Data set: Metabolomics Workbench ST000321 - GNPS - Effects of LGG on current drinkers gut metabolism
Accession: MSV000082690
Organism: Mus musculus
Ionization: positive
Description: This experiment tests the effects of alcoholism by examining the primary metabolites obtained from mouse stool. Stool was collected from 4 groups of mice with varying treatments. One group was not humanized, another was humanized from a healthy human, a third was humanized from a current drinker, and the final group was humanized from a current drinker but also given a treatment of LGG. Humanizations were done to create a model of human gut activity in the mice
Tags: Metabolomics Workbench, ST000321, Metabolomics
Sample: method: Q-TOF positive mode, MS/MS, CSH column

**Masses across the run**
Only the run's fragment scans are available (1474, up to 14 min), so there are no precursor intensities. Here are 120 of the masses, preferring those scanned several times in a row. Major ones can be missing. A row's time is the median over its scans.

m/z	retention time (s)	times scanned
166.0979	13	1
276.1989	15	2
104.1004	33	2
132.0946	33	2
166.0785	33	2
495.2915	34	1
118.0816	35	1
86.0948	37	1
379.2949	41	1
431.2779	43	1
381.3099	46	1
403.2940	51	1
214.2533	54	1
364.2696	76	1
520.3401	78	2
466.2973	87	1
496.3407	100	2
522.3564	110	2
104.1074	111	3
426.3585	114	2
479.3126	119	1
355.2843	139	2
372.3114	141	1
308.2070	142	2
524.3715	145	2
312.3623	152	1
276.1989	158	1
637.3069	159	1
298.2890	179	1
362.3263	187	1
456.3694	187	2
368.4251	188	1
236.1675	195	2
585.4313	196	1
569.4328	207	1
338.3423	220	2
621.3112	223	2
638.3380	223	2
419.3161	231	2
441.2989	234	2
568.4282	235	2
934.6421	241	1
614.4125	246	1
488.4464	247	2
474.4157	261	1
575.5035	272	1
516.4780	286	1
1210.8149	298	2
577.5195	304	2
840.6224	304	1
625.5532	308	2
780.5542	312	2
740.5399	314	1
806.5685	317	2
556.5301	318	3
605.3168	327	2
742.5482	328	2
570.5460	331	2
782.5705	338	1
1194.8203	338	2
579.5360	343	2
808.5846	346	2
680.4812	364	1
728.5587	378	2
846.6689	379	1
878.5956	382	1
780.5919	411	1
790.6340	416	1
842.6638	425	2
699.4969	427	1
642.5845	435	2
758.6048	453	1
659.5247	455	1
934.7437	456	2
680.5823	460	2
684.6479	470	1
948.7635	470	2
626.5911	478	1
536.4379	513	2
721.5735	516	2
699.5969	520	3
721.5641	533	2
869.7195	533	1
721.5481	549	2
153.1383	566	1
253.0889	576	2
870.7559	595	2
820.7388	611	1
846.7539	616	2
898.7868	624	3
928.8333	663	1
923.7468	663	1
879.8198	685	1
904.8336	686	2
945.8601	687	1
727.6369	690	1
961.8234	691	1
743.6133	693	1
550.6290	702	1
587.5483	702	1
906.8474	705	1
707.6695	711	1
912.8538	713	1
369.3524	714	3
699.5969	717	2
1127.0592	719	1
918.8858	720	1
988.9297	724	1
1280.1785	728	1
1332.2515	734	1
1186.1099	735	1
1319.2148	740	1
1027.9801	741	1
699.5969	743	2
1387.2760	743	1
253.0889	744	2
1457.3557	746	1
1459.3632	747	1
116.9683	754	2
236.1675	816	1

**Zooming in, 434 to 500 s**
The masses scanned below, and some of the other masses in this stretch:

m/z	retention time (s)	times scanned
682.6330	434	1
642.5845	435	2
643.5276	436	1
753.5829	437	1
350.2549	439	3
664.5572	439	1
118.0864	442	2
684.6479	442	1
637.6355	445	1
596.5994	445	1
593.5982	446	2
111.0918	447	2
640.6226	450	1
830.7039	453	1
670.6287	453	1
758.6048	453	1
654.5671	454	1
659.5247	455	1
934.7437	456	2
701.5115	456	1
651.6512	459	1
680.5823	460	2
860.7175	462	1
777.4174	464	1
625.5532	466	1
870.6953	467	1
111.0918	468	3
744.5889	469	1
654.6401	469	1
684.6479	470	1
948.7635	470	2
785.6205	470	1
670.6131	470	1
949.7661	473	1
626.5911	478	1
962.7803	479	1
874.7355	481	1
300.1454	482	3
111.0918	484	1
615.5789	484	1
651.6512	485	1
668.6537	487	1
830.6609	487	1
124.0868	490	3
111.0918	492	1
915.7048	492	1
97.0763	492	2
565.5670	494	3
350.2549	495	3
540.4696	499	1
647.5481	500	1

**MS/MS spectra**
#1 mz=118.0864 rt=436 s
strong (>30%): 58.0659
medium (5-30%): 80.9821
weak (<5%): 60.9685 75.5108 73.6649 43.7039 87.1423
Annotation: Ion formula C5H12NO2+; adduct and structure open. A better scan would help confirm this. (p = 0.92).
Assigned peaks: 58.0659 C3H8N+ (C2H4O2 lost)

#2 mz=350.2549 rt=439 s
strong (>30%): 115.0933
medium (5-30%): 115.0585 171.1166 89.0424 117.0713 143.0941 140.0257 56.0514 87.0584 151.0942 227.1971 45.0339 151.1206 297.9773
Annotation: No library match. Formula: undetermined. Fragments with one fitting formula: 171.1166 C13H15+, 45.0339 C2H5O+.

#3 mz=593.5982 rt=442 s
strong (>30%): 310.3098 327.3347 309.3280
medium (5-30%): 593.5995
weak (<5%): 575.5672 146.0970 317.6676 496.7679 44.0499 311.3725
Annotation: Tentatively CCCCCCCCCCCCCCCCCC(=O)NCCNC(=O)CCCCCCCCCCCCCCCCC or a related isomer (C38H76N2O2, [M+H]+). (p = 0.52). Class: Fatty Acyls.
Possible structures for C38H76N2O2 [M+H]+ (probability): CCCCCCCCCCCCCCCCCC(=O)NCCNC(=O)CCCCCCCCCCCCCCCCC: 0.43; not listed: 0.57
Assigned peaks: 310.3098 C20H40NO+; 327.3347 C20H43N2O+; 593.5995 C38H77N2O2+ (precursor)

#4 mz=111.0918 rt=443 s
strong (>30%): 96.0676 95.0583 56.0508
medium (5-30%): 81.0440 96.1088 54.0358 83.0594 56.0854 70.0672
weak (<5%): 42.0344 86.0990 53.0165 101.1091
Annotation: Ion formula C6H11N2+; adduct and structure open. (p = 1.00).
Assigned peaks: 42.0344 C2H4N+ (C4H7N lost); 81.0440 C4H5N2+ (C2H6 lost); 83.0594 C4H7N2+ (C2H4 lost)

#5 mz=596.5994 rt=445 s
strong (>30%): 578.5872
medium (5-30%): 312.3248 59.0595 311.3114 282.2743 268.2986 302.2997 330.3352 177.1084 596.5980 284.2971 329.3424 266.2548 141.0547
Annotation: Ion C38H78NO3+, likely [M+H]+ of C38H77NO3; structure open. (p = 0.74). Class: Sphingolipids.
Assigned peaks: 268.2986 C18H38N+; 312.3248 C20H42NO+; 330.3352 C20H44NO2+; 578.5872 C38H76NO2+ (H2O lost); 596.5980 C38H78NO3+ (precursor)

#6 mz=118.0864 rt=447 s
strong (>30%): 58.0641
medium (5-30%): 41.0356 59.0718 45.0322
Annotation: Ion formula C5H12NO2+; adduct and structure open. (p = 1.00). Class: Carboxylic acids and derivatives.
Assigned peaks: 58.0641 C3H8N+ (C2H4O2 lost)

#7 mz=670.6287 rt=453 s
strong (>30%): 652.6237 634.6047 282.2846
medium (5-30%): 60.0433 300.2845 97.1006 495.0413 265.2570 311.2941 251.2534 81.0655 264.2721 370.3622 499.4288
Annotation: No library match. Formula: undetermined. Precursor loses 2 H2O to 634.6047. Fragments with one fitting formula: 97.1006 C7H13+.

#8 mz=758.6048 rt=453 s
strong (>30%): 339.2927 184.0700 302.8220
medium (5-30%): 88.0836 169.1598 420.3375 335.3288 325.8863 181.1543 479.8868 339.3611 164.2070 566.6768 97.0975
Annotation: Best ion formula, uncertain: C43H85NO7P+.

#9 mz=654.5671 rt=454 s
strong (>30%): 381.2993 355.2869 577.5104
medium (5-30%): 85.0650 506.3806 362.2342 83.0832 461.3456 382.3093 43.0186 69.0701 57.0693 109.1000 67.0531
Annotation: Best ion formula, uncertain: C39H76NO6+. (p = 0.83).
Assigned peaks: 43.0186 C2H3O+; 57.0693 C4H9+; 67.0531 C5H7+; 69.0701 C5H9+; 85.0650 C5H9O+; 109.1000 C8H13+; 355.2869 C24H37NO+•; 381.2993 C23H41O4+

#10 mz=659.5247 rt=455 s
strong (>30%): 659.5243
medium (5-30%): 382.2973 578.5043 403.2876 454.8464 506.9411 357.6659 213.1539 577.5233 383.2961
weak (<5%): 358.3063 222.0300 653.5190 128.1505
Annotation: Best ion formula, uncertain: C39H72NaO6+. Another ion of the same compound would help confirm this.

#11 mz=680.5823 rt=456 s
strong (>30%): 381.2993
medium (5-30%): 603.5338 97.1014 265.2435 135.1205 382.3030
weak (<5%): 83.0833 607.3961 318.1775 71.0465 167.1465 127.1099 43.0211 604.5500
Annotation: Best ion formula, uncertain: C41H78NO6+.
Assigned peaks: 97.1014 C7H13+; 381.2993 C23H41O4+; 603.5338 C39H71O4+ (C2H7NO2 lost)

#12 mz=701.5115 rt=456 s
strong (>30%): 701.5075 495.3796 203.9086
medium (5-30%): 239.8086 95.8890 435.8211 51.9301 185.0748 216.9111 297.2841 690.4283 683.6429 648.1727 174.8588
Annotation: Best ion formula, uncertain: C41H74KO6+. Another ion of the same compound would help confirm this. Some main peaks are unassigned, so the spectrum may be mixed.

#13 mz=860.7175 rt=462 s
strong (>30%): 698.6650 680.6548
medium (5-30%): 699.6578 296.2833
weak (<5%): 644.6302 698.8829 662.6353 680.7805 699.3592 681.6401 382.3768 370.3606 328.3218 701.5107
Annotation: Ion C49H98NO10+, likely [M+H]+ of C49H97NO10; structure open. (p = 0.99). Class: Sphingolipids.
Assigned peaks: 680.6548 C43H86NO4+; 698.6650 C43H88NO5+

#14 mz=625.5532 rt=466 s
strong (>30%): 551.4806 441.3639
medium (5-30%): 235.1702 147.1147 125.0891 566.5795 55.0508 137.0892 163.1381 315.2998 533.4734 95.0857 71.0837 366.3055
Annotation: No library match. Formula: undetermined. Fragments with one fitting formula: 95.0857 C7H11+.

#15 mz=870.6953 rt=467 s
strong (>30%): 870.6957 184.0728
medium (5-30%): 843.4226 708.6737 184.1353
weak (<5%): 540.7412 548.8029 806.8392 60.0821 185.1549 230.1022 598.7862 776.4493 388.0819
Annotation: Fragments are those of a phosphatidylcholine. Mass fits PC 42:2, C50H96NO8P, as [M+H]+. Only the total of carbons and double bonds is known.
Assigned peaks: 184.0728 C5H15NO4P+; 870.6957 C50H97NO8P+ (precursor)

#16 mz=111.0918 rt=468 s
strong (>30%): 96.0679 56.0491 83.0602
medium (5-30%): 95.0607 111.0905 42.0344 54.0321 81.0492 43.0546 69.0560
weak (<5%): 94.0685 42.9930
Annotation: Ion formula C6H11N2+; adduct and structure open. (p = 1.00). Class: Azoles.
Assigned peaks: 42.0344 C2H4N+ (C4H7N lost); 43.0546 C3H7+ (C3H4N2 lost); 56.0491 C3H6N+ (C3H5N lost); 83.0602 C4H7N2+ (C2H4 lost); 95.0607 C5H7N2+ (CH4 lost); 111.0905 C6H11N2+ (precursor)

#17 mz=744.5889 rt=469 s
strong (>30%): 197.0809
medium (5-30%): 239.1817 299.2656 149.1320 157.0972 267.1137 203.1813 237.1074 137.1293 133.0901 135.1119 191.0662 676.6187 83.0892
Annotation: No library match. Formula: undetermined. Fragments with one fitting formula: 157.0972 C7H13N2O2+, 149.1320 C11H17+, 135.1119 C5H15N2O2+.

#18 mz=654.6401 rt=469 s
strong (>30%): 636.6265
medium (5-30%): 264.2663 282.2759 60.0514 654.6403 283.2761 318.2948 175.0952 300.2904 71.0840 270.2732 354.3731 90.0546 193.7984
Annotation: Probably Cer 41:0;O3, C41H83NO4, as [M+H]+. (p = 0.74).
Assigned peaks: 90.0546 C3H8NO2+; 175.0952 C8H15O4+; 300.2904 C18H38NO2+; 354.3731 C23H48NO+; 636.6265 C41H82NO3+ (H2O lost); 654.6403 C41H84NO4+ (precursor)

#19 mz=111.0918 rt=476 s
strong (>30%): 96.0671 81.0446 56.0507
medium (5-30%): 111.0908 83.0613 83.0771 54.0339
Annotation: Ion formula C6H11N2+; adduct and structure open. (p = 1.00).
Assigned peaks: 54.0339 C3H4N+ (C3H7N lost); 81.0446 C4H5N2+ (C2H6 lost); 111.0908 C6H11N2+ (precursor)

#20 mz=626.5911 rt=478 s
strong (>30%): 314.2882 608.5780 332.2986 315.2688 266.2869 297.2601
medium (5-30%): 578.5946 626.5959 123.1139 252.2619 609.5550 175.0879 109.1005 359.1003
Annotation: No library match. Formula candidates: C39H80NO2S+ 0.17. Precursor loses H2O to 608.5780. Fragments with one fitting formula: 109.1005 C8H13+.

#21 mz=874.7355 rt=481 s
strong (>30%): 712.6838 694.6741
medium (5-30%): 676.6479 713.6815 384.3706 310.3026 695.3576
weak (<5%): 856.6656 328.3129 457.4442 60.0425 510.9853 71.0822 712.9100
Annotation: Ion formula C50H100NO10+; adduct and structure open.

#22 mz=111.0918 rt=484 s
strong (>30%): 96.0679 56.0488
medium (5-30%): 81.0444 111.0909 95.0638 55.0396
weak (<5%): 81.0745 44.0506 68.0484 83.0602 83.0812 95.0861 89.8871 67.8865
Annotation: Ion formula C6H11N2+; adduct and structure open. (p = 1.00). Class: Azoles.
Assigned peaks: 56.0488 C3H6N+ (C3H5N lost); 81.0444 C4H5N2+ (C2H6 lost); 111.0909 C6H11N2+ (precursor)

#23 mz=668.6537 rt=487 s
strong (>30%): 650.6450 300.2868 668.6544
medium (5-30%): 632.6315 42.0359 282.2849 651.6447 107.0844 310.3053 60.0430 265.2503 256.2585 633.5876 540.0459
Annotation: Probably Cer 42:0;O3, C42H85NO4, as [M+H]+. (p = 0.74).
Assigned peaks: 107.0844 C8H11+; 632.6315 C42H82NO2+ (2 H2O lost); 650.6450 C42H84NO3+ (H2O lost); 668.6544 C42H86NO4+ (precursor)

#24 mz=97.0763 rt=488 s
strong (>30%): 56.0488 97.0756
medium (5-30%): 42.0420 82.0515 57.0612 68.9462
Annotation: Ion formula C5H9N2+; adduct and structure open. (p = 0.99).
Assigned peaks: 56.0488 C3H6N+ (C2H3N lost); 97.0756 C5H9N2+ (precursor)

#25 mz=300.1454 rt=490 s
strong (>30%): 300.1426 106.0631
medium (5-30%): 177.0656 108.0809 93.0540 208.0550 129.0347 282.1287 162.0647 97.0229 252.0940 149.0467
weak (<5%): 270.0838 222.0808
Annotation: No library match. Formula: undetermined. Fragments with one fitting formula: 108.0809 C7H10N+, 93.0540 C3H9O3+.

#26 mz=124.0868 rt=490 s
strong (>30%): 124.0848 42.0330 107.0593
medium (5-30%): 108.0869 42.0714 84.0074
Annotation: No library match. Formula candidates: C6H10N3+ 0.65. If C6H10N3+: assigned ions: 107.0593 C6H7N2+, 42.0330 C2H4N+. Precursor loses NH3 to 107.0593.

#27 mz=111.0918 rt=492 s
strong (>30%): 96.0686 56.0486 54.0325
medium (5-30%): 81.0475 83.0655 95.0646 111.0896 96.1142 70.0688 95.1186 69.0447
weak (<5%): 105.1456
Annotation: Ion formula C6H11N2+; adduct and structure open. (p = 1.00).
Assigned peaks: 56.0486 C3H6N+ (C3H5N lost); 69.0447 C3H5N2+ (C3H6 lost)

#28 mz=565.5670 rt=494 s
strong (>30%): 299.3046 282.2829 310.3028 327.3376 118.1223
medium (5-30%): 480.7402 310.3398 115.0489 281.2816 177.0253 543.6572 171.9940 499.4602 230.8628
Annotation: Best ion formula, uncertain: C36H73N2O2+. Some main peaks are unassigned, so the spectrum may be mixed.

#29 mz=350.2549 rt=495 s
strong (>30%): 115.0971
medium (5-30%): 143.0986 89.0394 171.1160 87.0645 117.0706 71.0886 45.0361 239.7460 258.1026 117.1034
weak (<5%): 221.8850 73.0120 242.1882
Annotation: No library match. Formula: undetermined. Fragments with one fitting formula: 171.1160 C13H15+, 115.0971 C4H11N4+.

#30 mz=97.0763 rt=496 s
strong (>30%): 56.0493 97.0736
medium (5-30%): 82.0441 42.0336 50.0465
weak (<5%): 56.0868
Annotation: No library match. Formula candidates: C5H9N2+ 0.49. Fragments with one fitting formula: 56.0493 C3H6N+, 42.0336 C2H4N+.

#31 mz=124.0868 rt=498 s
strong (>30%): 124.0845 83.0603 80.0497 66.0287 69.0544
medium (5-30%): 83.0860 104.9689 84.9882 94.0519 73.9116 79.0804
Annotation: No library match. Formula: undetermined. Fragments with one fitting formula: 83.0860 C6H11+, 83.0603 C4H7N2+, 80.0497 C5H6N+.

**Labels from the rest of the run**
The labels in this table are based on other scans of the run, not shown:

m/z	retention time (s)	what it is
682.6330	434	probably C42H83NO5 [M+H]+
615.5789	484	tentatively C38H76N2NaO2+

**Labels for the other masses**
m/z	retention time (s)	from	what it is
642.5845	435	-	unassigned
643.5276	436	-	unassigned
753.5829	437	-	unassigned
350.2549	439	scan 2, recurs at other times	unassigned (perhaps background, or a peak's tail)
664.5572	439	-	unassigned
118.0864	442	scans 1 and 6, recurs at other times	probably C5H12NO2+ (perhaps background, or a peak's tail)
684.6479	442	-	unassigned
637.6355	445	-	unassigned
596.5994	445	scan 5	probably C38H77NO3 [M+H]+
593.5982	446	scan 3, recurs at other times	tentatively CCCCCCCCCCCCCCCCCC(=O)NCCNC(=O)CCCCCCCCCCCCCCCCC or an isomer, C38H76N2O2 [M+H]+, usually a lab contaminant (perhaps background, or a peak's tail)
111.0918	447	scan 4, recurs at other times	C6H11N2+ (perhaps background, or a peak's tail)
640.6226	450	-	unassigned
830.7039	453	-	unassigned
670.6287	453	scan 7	unassigned
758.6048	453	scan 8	tentatively C43H85NO7P+
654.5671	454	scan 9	tentatively C39H76NO6+
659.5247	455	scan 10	tentatively C39H72NaO6+
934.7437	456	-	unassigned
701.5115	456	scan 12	tentatively C41H74KO6+ (the spectrum may be mixed)
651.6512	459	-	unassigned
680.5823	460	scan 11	tentatively C41H78NO6+
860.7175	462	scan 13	probably C49H97NO10 [M+H]+
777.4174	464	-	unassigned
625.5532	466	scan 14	unassigned
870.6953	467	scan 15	PC 42:2, C50H96NO8P [M+H]+
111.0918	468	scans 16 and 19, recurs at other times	C6H11N2+ (perhaps background, or a peak's tail)
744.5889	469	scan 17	unassigned
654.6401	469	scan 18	likely Cer 41:0;O3, C41H83NO4 [M+H]+
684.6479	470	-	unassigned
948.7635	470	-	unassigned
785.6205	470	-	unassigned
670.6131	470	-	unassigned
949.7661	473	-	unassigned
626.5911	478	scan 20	unassigned
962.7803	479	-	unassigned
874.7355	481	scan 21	probably C50H100NO10+
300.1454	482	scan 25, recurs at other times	unassigned (perhaps background, or a peak's tail)
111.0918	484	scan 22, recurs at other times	C6H11N2+ (perhaps background, or a peak's tail)
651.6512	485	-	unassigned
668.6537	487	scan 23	likely Cer 42:0;O3, C42H85NO4 [M+H]+
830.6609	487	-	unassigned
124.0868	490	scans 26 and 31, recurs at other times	unassigned (perhaps background, or a peak's tail)
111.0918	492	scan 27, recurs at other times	C6H11N2+ (perhaps background, or a peak's tail)
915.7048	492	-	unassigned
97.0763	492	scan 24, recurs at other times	C5H9N2+ (perhaps background, or a peak's tail)
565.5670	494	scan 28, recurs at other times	tentatively C36H73N2O2+ (the spectrum may be mixed) (perhaps background, or a peak's tail)
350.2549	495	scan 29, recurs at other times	unassigned (perhaps background, or a peak's tail)
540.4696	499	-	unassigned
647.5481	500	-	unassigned